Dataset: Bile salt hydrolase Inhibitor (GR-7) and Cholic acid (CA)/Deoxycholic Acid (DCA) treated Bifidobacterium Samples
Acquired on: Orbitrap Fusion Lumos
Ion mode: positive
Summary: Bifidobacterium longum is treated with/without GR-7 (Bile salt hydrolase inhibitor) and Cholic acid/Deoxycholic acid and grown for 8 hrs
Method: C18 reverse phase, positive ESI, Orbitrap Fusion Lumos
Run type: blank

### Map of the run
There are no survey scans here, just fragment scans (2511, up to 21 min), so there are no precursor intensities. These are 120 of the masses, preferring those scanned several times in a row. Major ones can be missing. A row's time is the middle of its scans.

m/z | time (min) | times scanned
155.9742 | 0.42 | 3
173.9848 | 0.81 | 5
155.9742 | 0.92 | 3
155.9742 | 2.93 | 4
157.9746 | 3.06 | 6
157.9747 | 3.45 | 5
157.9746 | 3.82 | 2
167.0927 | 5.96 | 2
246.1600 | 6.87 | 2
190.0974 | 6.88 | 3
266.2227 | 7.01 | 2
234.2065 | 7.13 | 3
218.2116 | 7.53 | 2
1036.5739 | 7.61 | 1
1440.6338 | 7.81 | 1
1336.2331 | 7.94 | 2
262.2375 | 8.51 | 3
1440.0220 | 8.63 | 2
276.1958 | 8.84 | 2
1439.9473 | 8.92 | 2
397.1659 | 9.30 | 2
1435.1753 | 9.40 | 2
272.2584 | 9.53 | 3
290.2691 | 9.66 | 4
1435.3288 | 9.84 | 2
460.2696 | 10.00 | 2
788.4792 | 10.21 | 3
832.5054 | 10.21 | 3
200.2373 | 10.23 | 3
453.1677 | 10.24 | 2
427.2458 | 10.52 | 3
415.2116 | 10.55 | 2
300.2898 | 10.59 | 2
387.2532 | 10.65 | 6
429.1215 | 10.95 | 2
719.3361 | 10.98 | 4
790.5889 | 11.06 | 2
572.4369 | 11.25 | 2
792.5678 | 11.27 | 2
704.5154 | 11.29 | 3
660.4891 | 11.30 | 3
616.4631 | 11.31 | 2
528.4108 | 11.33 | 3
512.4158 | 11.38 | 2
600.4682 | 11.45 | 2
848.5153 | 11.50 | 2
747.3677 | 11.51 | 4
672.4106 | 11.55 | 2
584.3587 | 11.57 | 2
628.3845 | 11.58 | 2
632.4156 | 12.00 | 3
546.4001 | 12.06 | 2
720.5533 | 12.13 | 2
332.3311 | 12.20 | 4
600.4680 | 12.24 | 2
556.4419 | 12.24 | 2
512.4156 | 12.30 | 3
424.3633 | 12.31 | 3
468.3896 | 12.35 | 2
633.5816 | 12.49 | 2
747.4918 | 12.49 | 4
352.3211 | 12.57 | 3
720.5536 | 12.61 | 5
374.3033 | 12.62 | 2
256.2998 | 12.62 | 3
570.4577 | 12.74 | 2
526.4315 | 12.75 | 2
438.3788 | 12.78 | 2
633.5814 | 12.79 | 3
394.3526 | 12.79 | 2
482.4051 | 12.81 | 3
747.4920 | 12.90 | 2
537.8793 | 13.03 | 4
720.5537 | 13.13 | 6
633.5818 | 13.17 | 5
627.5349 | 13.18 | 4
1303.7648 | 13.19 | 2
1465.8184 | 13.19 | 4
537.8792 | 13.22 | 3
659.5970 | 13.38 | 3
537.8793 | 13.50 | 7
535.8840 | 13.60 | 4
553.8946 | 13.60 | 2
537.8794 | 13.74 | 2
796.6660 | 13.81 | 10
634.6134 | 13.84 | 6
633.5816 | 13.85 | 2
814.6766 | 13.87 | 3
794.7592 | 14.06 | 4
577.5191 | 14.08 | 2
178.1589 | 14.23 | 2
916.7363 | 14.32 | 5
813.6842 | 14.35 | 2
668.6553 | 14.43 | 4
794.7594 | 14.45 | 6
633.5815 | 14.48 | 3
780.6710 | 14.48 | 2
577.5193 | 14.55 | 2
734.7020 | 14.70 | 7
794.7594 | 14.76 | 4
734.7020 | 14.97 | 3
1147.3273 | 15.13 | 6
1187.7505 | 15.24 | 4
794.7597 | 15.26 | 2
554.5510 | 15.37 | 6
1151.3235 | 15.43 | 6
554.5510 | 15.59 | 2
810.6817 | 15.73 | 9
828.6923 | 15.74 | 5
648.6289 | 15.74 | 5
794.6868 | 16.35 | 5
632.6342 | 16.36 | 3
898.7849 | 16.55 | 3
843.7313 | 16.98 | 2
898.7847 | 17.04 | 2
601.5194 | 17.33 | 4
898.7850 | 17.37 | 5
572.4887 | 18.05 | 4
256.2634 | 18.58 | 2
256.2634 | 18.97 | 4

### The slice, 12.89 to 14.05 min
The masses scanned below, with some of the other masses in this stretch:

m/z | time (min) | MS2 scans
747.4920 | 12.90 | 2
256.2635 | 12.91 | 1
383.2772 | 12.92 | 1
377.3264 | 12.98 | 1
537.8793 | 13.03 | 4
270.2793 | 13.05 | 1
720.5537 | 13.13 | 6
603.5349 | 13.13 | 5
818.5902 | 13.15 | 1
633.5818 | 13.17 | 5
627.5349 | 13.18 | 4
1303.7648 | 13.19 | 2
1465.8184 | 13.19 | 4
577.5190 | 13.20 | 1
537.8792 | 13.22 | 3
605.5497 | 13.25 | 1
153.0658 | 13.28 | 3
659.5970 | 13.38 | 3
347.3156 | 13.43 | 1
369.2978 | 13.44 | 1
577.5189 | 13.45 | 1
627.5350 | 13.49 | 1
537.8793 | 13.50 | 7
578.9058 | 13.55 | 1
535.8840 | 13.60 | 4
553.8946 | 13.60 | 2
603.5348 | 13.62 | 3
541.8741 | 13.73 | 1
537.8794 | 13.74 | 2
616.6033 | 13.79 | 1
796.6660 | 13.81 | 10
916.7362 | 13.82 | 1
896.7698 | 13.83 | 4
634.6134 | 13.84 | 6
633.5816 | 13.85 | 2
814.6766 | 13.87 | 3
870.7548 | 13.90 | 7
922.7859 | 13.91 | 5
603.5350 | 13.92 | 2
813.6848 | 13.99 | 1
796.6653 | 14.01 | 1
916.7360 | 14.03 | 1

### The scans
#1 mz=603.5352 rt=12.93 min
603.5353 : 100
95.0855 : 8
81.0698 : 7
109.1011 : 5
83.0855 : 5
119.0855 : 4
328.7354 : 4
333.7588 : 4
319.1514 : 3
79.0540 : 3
Ion formula probably C39H71O4+. Estimated probability 0.70. Likely class: Glycerolipids.
Fragment ions: 79.0540 C6H7+; 81.0698 C6H9+; 83.0855 C6H11+; 95.0855 C7H11+; 109.1011 C8H13+; 119.0855 C9H11+; 603.5353 C39H71O4+ precursor

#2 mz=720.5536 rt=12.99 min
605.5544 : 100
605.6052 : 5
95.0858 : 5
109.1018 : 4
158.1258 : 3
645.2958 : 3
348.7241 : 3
Composition C39H79NO8P+; not identified further. This scan alone may not settle the call.

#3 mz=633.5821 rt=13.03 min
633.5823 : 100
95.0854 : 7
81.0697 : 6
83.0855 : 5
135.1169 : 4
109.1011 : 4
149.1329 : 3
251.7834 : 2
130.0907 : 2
Ion formula probably C41H77O4+. Estimated probability 0.82. Likely class: Glycerolipids.
Fragment ions: 81.0697 C6H9+; 83.0855 C6H11+; 95.0854 C7H11+; 109.1011 C8H13+; 135.1169 C10H15+; 149.1329 C11H17+; 633.5823 C41H77O4+ precursor

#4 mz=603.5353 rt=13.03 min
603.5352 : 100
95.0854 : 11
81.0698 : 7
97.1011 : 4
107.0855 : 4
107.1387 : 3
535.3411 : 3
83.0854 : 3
Ion formula probably C39H71O4+. Estimated probability 0.79.
Fragment ions: 81.0698 C6H9+; 83.0854 C6H11+; 95.0854 C7H11+; 97.1011 C7H13+; 107.0855 C8H11+; 603.5352 C39H71O4+ precursor

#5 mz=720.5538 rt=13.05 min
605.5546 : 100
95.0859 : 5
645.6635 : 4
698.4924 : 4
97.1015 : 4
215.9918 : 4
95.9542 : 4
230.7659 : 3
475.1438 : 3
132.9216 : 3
Composition C39H79NO8P+; not identified further. This scan alone may not settle the call.

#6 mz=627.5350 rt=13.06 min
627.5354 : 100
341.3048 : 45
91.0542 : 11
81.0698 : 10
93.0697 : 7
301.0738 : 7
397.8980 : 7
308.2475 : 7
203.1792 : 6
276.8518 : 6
Ion formula probably C41H71O4+. This scan alone may not settle the call. Estimated probability 0.79.
Fragment ions: 81.0698 C6H9+; 91.0542 C7H7+; 93.0697 C7H9+; 203.1792 C15H23+; 341.3048 C21H41O3+; 627.5354 C41H71O4+ precursor

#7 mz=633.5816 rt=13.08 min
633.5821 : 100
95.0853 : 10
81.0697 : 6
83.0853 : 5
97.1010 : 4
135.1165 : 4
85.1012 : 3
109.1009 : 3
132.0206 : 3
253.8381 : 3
Composition C41H77O4+; not identified further. Estimated probability 0.98. Likely class: Glycerolipids.
Fragment ions: 81.0697 C6H9+; 83.0853 C6H11+; 85.1012 C6H13+; 95.0853 C7H11+; 97.1010 C7H13+; 109.1009 C8H13+; 135.1165 C10H15+; 633.5821 C41H77O4+ precursor

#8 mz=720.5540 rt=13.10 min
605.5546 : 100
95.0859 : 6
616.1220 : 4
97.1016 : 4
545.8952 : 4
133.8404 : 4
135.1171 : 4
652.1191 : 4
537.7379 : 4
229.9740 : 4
Composition C39H79NO8P+; not identified further. This scan alone may not settle the call.

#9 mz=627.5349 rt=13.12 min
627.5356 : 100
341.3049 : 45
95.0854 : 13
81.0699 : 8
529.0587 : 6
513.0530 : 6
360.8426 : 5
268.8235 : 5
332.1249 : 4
Ion formula probably C41H71O4+. This scan alone may not settle the call. Estimated probability 0.79.
Fragment ions: 81.0699 C6H9+; 95.0854 C7H11+; 341.3049 C21H41O3+; 627.5356 C41H71O4+ precursor

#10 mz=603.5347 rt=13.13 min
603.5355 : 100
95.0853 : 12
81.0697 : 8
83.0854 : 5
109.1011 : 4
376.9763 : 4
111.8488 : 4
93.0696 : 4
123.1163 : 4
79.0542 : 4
Composition C39H71O4+; not identified further. Estimated probability 0.93. Likely class: Glycerolipids.
Fragment ions: 79.0542 C6H7+; 81.0697 C6H9+; 83.0854 C6H11+; 93.0696 C7H9+; 95.0853 C7H11+; 109.1011 C8H13+; 123.1163 C9H15+; 603.5355 C39H71O4+ precursor

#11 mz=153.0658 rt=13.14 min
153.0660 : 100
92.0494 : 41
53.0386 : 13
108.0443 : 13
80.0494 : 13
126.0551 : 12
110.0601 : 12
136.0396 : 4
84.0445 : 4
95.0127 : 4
[M+H]+ of C7H8N2O2; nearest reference Cn1ccc(=O)c(C(=N)O)c1, or a close isomer. The spectrum does not separate it from N1-Methyl-2-pyridone-5-carboxamide (Cn1cc(C(=N)O)ccc1=O). Class: Organoheterocyclic compounds / Pyridines and derivatives.
Fragment ions: 53.0386 C4H5+; 80.0494 C5H6N+ loss of C2H3NO2; 84.0445 C4H6NO+ loss of C3H3NO; 92.0494 C6H6N+ loss of CH3NO2; 95.0127 C5H3O2+ loss of C2H6N2; 108.0443 C6H6NO+ loss of CH3NO; 136.0396 C7H6NO2+ loss of NH3; 153.0660 C7H9N2O2+ precursor

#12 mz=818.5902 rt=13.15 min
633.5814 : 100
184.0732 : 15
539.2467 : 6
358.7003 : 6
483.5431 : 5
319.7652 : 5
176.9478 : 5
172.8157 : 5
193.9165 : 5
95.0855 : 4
Level 3: PS 38:1 | C44H84NO10P | [M+H]+.
Fragment ions: 95.0855 C7H11+; 633.5814 C41H77O4+

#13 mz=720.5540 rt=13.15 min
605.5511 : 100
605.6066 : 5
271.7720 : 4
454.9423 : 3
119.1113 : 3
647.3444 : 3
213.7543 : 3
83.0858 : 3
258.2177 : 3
Composition C39H79NO8P+; not identified further. Estimated probability 0.99. Likely class: Glycerophospholipids.

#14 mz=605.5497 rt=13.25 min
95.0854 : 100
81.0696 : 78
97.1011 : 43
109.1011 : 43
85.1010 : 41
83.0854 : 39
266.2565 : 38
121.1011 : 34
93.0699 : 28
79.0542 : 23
Composition C39H73O4+; not identified further. Estimated probability 0.99. Likely class: Glycerolipids.
Fragment ions: 79.0542 C6H7+; 81.0696 C6H9+; 83.0854 C6H11+; 85.1010 C6H13+; 93.0699 C7H9+; 95.0854 C7H11+; 97.1011 C7H13+; 109.1011 C8H13+; 121.1011 C9H13+

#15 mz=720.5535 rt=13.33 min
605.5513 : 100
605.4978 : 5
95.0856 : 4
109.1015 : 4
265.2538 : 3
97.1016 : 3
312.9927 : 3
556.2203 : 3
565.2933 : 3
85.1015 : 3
Composition C39H79NO8P+; not identified further. Estimated probability 1.00. Likely class: Glycerophospholipids.
Fragment ions: 95.0856 C7H11+

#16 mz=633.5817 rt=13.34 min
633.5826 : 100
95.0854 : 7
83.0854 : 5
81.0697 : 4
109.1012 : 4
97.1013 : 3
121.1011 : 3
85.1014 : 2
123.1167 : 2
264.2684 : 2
C41H77O4+; most likely C41H78O5 as [M+H-H2O]+. No structure assigned. Estimated probability 0.87. Likely class: Glycerolipids.
Fragment ions: 81.0697 C6H9+; 83.0854 C6H11+; 85.1014 C6H13+; 95.0854 C7H11+; 97.1013 C7H13+; 109.1012 C8H13+; 121.1011 C9H13+; 123.1167 C9H15+; 633.5826 C41H77O4+ precursor

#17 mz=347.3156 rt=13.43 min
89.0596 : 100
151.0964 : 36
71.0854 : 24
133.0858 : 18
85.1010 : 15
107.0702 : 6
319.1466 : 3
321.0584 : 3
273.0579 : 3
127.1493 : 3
Tentatively 2-[2-(2-tetradecoxyethoxy)ethoxy]ethanol, CCCCCCCCCCCCCCOCCOCCOCCO or a related isomer (C20H42O4, [M+H]+). Estimated probability 0.70. Likely class: Organooxygen compounds.
Fragment ions: 71.0854 C5H11+; 85.1010 C6H13+; 107.0702 C4H11O3+; 151.0964 C6H15O4+

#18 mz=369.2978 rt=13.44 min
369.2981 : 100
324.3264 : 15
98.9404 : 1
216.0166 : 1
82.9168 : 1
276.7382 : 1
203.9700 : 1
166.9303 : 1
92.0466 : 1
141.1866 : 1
Appears at about the same time as scan 17, and the two masses fit one molecule, C20H42O4, as [M+H]+ there and [M+Na]+ here. That would make the ion C20H42NaO4+.

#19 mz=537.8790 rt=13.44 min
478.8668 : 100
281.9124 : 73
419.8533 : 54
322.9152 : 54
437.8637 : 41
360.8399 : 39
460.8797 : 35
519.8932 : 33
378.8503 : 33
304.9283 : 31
Likely inorganic or metal-containing ion. Estimated probability 0.80.

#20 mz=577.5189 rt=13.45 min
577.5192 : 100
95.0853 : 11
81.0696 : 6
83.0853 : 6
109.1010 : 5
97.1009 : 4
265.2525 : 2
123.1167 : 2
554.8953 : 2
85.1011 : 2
Composition C37H69O4+; not identified further. Estimated probability 1.00. Likely class: Glycerolipids.
Fragment ions: 81.0696 C6H9+; 83.0853 C6H11+; 85.1011 C6H13+; 95.0853 C7H11+; 97.1009 C7H13+; 109.1010 C8H13+; 123.1167 C9H15+; 265.2525 C18H33O+; 577.5192 C37H69O4+ precursor

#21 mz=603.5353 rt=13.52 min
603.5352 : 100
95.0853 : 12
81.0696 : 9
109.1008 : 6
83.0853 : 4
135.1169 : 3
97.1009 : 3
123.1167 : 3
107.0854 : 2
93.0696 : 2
C39H71O4+; most likely C39H72O5 as [M+H-H2O]+. No structure assigned. Estimated probability 0.94. Likely class: Glycerolipids.
Fragment ions: 81.0696 C6H9+; 83.0853 C6H11+; 93.0696 C7H9+; 95.0853 C7H11+; 97.1009 C7H13+; 107.0854 C8H11+; 109.1008 C8H13+; 123.1167 C9H15+; 135.1169 C10H15+; 603.5352 C39H71O4+ precursor

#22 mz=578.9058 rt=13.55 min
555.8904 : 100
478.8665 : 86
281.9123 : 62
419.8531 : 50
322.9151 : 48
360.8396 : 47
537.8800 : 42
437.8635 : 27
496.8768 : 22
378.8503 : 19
Likely inorganic or metal-containing ion. Estimated probability 0.80.

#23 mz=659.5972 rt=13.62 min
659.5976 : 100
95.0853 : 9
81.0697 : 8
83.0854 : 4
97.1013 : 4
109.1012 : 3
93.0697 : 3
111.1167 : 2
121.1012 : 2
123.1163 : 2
Composition C43H79O4+; not identified further. Estimated probability 1.00. Likely class: Glycerolipids.
Fragment ions: 81.0697 C6H9+; 83.0854 C6H11+; 93.0697 C7H9+; 95.0853 C7H11+; 97.1013 C7H13+; 109.1012 C8H13+; 111.1167 C8H15+; 121.1012 C9H13+; 123.1163 C9H15+; 659.5976 C43H79O4+ precursor

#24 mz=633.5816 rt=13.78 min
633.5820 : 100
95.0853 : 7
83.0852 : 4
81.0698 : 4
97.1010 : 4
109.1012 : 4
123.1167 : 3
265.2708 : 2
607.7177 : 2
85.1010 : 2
Composition C41H77O4+; not identified further. Estimated probability 0.94. Likely class: Glycerolipids.
Fragment ions: 81.0698 C6H9+; 83.0852 C6H11+; 85.1010 C6H13+; 95.0853 C7H11+; 97.1010 C7H13+; 109.1012 C8H13+; 123.1167 C9H15+; 633.5820 C41H77O4+ precursor

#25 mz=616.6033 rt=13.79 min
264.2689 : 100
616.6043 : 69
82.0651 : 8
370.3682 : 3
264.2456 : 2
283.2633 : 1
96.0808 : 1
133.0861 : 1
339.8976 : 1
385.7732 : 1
Ion formula probably C41H78NO2+. Another ion of the same compound would help confirm this. Estimated probability 0.86.
Fragment ions: 82.0651 C5H8N+; 264.2689 C18H34N+; 616.6043 C41H78NO2+ precursor

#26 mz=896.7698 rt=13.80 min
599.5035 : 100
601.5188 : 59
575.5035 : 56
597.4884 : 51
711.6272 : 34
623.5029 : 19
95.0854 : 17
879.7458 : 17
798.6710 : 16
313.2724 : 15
[M+NH4]+ of TG 54:6, C57H98O6 (rule-based lipid annotation).
Fragment ions: 95.0854 C7H11+; 313.2724 C19H37O3+; 575.5035 C37H67O4+; 597.4884 C39H65O4+; 599.5035 C39H67O4+; 601.5188 C39H69O4+; 623.5029 C41H67O4+; 711.6272 C47H83O4+; 798.6710 C51H90O6+•

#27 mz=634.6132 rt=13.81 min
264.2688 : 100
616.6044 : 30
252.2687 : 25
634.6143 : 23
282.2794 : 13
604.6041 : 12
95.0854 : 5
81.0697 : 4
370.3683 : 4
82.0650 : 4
[M+H]+ of Cer 18:1;O2/23:1, C41H79NO3 (rule-based lipid annotation).
Fragment ions: 81.0697 C6H9+; 95.0854 C7H11+; 252.2687 C17H34N+; 264.2688 C18H34N+; 282.2794 C18H36NO+; 370.3683 C23H48NO2+; 634.6143 C41H80NO3+ precursor

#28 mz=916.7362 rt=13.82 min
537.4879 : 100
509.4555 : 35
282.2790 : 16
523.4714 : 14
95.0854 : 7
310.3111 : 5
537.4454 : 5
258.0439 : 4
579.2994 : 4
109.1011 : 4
Ion formula probably C52H103NO9P+. Estimated probability 0.68.
Fragment ions: 95.0854 C7H11+; 282.2790 C18H36NO+; 509.4555 C32H61O4+; 523.4714 C33H63O4+; 537.4879 C34H65O4+

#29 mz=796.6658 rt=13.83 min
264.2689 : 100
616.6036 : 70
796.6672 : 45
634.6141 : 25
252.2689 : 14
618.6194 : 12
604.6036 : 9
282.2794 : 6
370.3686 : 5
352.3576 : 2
HexCer 18:1;O2/23:1, C47H89NO8, [M+H]+; hexosylceramide by its class-specific fragments. Double-bond positions are not determined.
Fragment ions: 252.2689 C17H34N+; 264.2689 C18H34N+; 282.2794 C18H36NO+; 370.3686 C23H48NO2+; 604.6036 C40H78NO2+; 616.6036 C41H78NO2+; 618.6194 C41H80NO2+; 634.6141 C41H80NO3+; 796.6672 C47H90NO8+ precursor

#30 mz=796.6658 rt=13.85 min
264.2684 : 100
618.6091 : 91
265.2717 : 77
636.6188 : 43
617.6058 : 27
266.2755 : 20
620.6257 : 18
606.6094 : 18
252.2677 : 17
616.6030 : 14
[M+H]+ of HexCer 18:1;O2/23:1, C47H89NO8 (rule-based lipid annotation). Double-bond positions are not determined.
Fragment ions: 252.2677 C17H34N+; 264.2684 C18H34N+; 606.6094 C44H78+•; 616.6030 C41H78NO2+; 618.6091 C45H78+•; 620.6257 C45H80+•; 636.6188 C45H80O+•

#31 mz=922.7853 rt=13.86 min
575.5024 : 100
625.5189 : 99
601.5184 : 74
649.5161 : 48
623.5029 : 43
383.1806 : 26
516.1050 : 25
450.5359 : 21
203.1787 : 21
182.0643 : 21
triacylglycerol; TG 56:7; C59H100O6; [M+NH4]+.
Fragment ions: 203.1787 C15H23+; 575.5024 C37H67O4+; 601.5184 C39H69O4+; 623.5029 C41H67O4+; 625.5189 C41H69O4+

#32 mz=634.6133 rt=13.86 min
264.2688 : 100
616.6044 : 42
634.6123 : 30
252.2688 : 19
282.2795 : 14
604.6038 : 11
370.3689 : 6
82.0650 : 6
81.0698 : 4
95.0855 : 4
Level 3: Cer 18:1;O2/23:1 | C41H79NO3 | [M+H]+.
Fragment ions: 82.0650 C5H8N+; 252.2688 C17H34N+; 264.2688 C18H34N+; 282.2795 C18H36NO+; 634.6123 C41H80NO3+ precursor

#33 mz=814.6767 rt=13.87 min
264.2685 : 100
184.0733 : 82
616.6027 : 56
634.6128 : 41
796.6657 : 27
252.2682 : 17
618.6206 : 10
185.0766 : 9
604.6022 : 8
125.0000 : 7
Mass differences fit H2O to 796.6657, C6H12O6 to 634.6128.

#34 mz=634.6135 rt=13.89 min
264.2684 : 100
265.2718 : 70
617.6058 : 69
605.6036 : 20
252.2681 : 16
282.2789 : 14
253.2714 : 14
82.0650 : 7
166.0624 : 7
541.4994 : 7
Level 3: Cer 18:1;O2/23:1 | C41H79NO3 | [M+H]+.
Fragment ions: 82.0650 C5H8N+; 252.2681 C17H34N+; 264.2684 C18H34N+; 282.2789 C18H36NO+

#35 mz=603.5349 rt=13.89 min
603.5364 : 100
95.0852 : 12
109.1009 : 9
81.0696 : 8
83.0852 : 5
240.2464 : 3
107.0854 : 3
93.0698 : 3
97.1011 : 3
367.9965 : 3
C39H71O4+; most likely C39H72O5 as [M+H-H2O]+. No structure assigned. Estimated probability 0.91. Likely class: Glycerolipids.
Fragment ions: 81.0696 C6H9+; 83.0852 C6H11+; 93.0698 C7H9+; 95.0852 C7H11+; 97.1011 C7H13+; 107.0854 C8H11+; 109.1009 C8H13+; 603.5364 C39H71O4+ precursor

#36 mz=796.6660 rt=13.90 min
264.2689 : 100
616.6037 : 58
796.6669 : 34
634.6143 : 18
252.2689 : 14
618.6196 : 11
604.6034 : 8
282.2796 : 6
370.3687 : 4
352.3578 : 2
hexosylceramide; HexCer 18:1;O2/23:1; C47H89NO8; [M+H]+.
Fragment ions: 252.2689 C17H34N+; 264.2689 C18H34N+; 282.2796 C18H36NO+; 604.6034 C40H78NO2+; 616.6037 C41H78NO2+; 634.6143 C41H80NO3+; 796.6669 C47H90NO8+ precursor

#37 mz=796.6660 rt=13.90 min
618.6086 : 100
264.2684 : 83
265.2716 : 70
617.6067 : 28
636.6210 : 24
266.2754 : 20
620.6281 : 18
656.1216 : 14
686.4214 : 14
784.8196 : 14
The fragments point to hexosylceramide: HexCer 18:1;O2/23:1, C47H89NO8, [M+H]+.
Fragment ions: 264.2684 C18H34N+; 618.6086 C45H78+•; 636.6210 C45H80O+•

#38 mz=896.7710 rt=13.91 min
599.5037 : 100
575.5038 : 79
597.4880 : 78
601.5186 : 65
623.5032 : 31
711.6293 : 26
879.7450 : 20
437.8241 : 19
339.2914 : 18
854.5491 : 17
[M+NH4]+ of TG 54:6, C57H98O6 (rule-based lipid annotation).
Fragment ions: 339.2914 C24H37N+•; 575.5038 C37H67O4+; 597.4880 C39H65O4+; 599.5037 C39H67O4+; 601.5186 C39H69O4+; 623.5032 C41H67O4+; 711.6293 C47H83O4+; 879.7450 C57H99O6+ loss of NH3

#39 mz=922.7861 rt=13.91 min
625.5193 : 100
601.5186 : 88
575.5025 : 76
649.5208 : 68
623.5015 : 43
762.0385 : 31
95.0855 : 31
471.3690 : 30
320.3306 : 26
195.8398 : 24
Composition C59H104NO6+; not identified further. Estimated probability 1.00. Likely class: Glycerolipids.
Fragment ions: 95.0855 C7H11+; 320.3306 C22H42N+; 471.3690 C30H49NO3+•; 575.5025 C37H67O4+; 601.5186 C39H69O4+; 623.5015 C41H67O4+; 625.5193 C41H69O4+

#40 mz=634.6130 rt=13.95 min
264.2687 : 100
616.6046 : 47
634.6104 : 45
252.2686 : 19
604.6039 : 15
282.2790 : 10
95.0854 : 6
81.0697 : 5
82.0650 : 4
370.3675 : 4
Level 3: Cer 18:1;O2/23:1 | C41H79NO3 | [M+H]+.
Fragment ions: 81.0697 C6H9+; 82.0650 C5H8N+; 95.0854 C7H11+; 252.2686 C17H34N+; 264.2687 C18H34N+; 282.2790 C18H36NO+; 634.6104 C41H80NO3+ precursor

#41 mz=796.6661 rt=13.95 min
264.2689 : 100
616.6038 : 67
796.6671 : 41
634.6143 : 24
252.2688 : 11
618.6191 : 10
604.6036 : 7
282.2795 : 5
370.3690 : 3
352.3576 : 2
Fragments are those of a hexosylceramide. Mass fits HexCer 18:1;O2/23:1, C47H89NO8, as [M+H]+.
Fragment ions: 252.2688 C17H34N+; 264.2689 C18H34N+; 282.2795 C18H36NO+; 604.6036 C40H78NO2+; 616.6038 C41H78NO2+; 618.6191 C41H80NO2+; 634.6143 C41H80NO3+; 796.6671 C47H90NO8+ precursor

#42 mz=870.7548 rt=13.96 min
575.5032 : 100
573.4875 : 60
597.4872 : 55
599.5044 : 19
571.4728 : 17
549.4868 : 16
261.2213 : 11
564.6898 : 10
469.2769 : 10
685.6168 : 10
triacylglycerol; TG 52:5; C55H96O6; [M+NH4]+.
Fragment ions: 261.2213 C18H29O+; 549.4868 C35H65O4+; 571.4728 C37H63O4+; 573.4875 C37H65O4+; 575.5032 C37H67O4+; 597.4872 C39H65O4+; 599.5044 C39H67O4+

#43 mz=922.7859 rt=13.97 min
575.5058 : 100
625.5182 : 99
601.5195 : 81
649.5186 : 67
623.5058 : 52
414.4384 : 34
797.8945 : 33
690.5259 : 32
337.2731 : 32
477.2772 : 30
Composition C59H104NO6+; not identified further. Estimated probability 1.00. Likely class: Glycerolipids.
Fragment ions: 337.2731 C21H37O3+; 575.5058 C40H65NO+•; 601.5195 C39H69O4+; 625.5182 C41H69O4+; 649.5186 C43H69O4+

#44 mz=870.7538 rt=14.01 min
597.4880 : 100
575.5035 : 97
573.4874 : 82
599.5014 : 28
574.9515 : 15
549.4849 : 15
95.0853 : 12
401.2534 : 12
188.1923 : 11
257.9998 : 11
Lipid: TG 52:5 (C55H96O6, [M+NH4]+).
Fragment ions: 95.0853 C7H11+; 573.4874 C37H65O4+; 575.5035 C37H67O4+; 597.4880 C39H65O4+; 599.5014 C39H67O4+

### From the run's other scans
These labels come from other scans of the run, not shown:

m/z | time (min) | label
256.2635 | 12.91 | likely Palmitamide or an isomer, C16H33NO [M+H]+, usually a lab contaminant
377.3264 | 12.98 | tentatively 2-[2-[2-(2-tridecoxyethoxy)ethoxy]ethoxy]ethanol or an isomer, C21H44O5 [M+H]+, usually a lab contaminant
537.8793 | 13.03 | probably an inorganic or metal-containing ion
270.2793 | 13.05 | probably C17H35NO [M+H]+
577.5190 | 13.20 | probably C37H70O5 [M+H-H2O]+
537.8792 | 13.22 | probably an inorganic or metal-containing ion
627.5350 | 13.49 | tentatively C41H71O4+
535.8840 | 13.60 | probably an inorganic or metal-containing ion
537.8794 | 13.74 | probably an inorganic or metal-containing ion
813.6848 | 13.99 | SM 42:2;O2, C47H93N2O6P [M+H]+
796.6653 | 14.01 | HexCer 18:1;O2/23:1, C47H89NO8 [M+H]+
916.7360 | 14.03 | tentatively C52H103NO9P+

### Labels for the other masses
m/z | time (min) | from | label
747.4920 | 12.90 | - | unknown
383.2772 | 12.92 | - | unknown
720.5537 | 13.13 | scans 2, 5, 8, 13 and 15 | probably C39H79NO8P+
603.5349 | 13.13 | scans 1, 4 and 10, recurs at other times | tentatively C39H71O4+ (perhaps background, or a peak's tail)
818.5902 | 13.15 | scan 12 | PS 38:1, C44H84NO10P [M+H]+
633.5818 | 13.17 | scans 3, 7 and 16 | probably C41H78O5 [M+H-H2O]+
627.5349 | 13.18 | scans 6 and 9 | tentatively C41H71O4+
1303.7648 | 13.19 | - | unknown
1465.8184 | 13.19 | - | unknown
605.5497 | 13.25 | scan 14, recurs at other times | C39H73O4+ (perhaps background, or a peak's tail)
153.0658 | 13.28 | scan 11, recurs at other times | tentatively Cn1ccc(=O)c(C(=N)O)c1 or an isomer, C7H8N2O2 [M+H]+ (perhaps background, or a peak's tail)
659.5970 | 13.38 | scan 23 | C43H79O4+
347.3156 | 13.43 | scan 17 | tentatively 2-[2-(2-tetradecoxyethoxy)ethoxy]ethanol or an isomer, C20H42O4 [M+H]+, usually a lab contaminant
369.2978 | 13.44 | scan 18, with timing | probably [M+Na]+ of the molecule that gives 347.3156 (tentatively 2-[2-(2-tetradecoxyethoxy)ethoxy]ethanol or an isomer), usually a lab contaminant
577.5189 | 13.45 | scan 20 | C37H69O4+
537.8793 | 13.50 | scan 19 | probably an inorganic or metal-containing ion
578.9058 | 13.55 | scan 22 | probably an inorganic or metal-containing ion
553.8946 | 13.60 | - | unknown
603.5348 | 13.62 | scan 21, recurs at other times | probably C39H72O5 [M+H-H2O]+ (perhaps background, or a peak's tail)
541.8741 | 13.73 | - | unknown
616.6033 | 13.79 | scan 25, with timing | probably [M+H-H2O]+ of the molecule that gives 634.6134 (Cer 18:1;O2/23:1)
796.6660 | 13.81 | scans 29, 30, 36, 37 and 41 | HexCer 18:1;O2/23:1, C47H89NO8 [M+H]+
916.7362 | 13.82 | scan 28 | tentatively C52H103NO9P+
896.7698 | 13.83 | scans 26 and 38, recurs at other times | TG 54:6, C57H98O6 [M+NH4]+ (perhaps background, or a peak's tail)
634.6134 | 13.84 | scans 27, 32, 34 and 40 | Cer 18:1;O2/23:1, C41H79NO3 [M+H]+
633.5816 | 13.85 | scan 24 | C41H77O4+
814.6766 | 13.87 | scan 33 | unknown
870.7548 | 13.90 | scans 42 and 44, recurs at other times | TG 52:5, C55H96O6 [M+NH4]+ (perhaps background, or a peak's tail)
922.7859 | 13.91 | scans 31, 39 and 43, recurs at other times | TG 56:7, C59H100O6 [M+NH4]+ (perhaps background, or a peak's tail)
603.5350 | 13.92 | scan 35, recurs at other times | probably C39H72O5 [M+H-H2O]+ (perhaps background, or a peak's tail)

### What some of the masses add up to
- At 13.43 min, 2 masses probably come from one molecule, tentatively 2-[2-(2-tetradecoxyethoxy)ethoxy]ethanol or an isomer (C20H42O4), usually a lab contaminant: 347.3156 [M+H]+ and 369.2978 [M+Na]+.
- At 13.84 min, 2 masses probably come from one molecule, Cer 18:1;O2/23:1 (C41H79NO3): 634.6134 [M+H]+ and 616.6033 [M+H-H2O]+.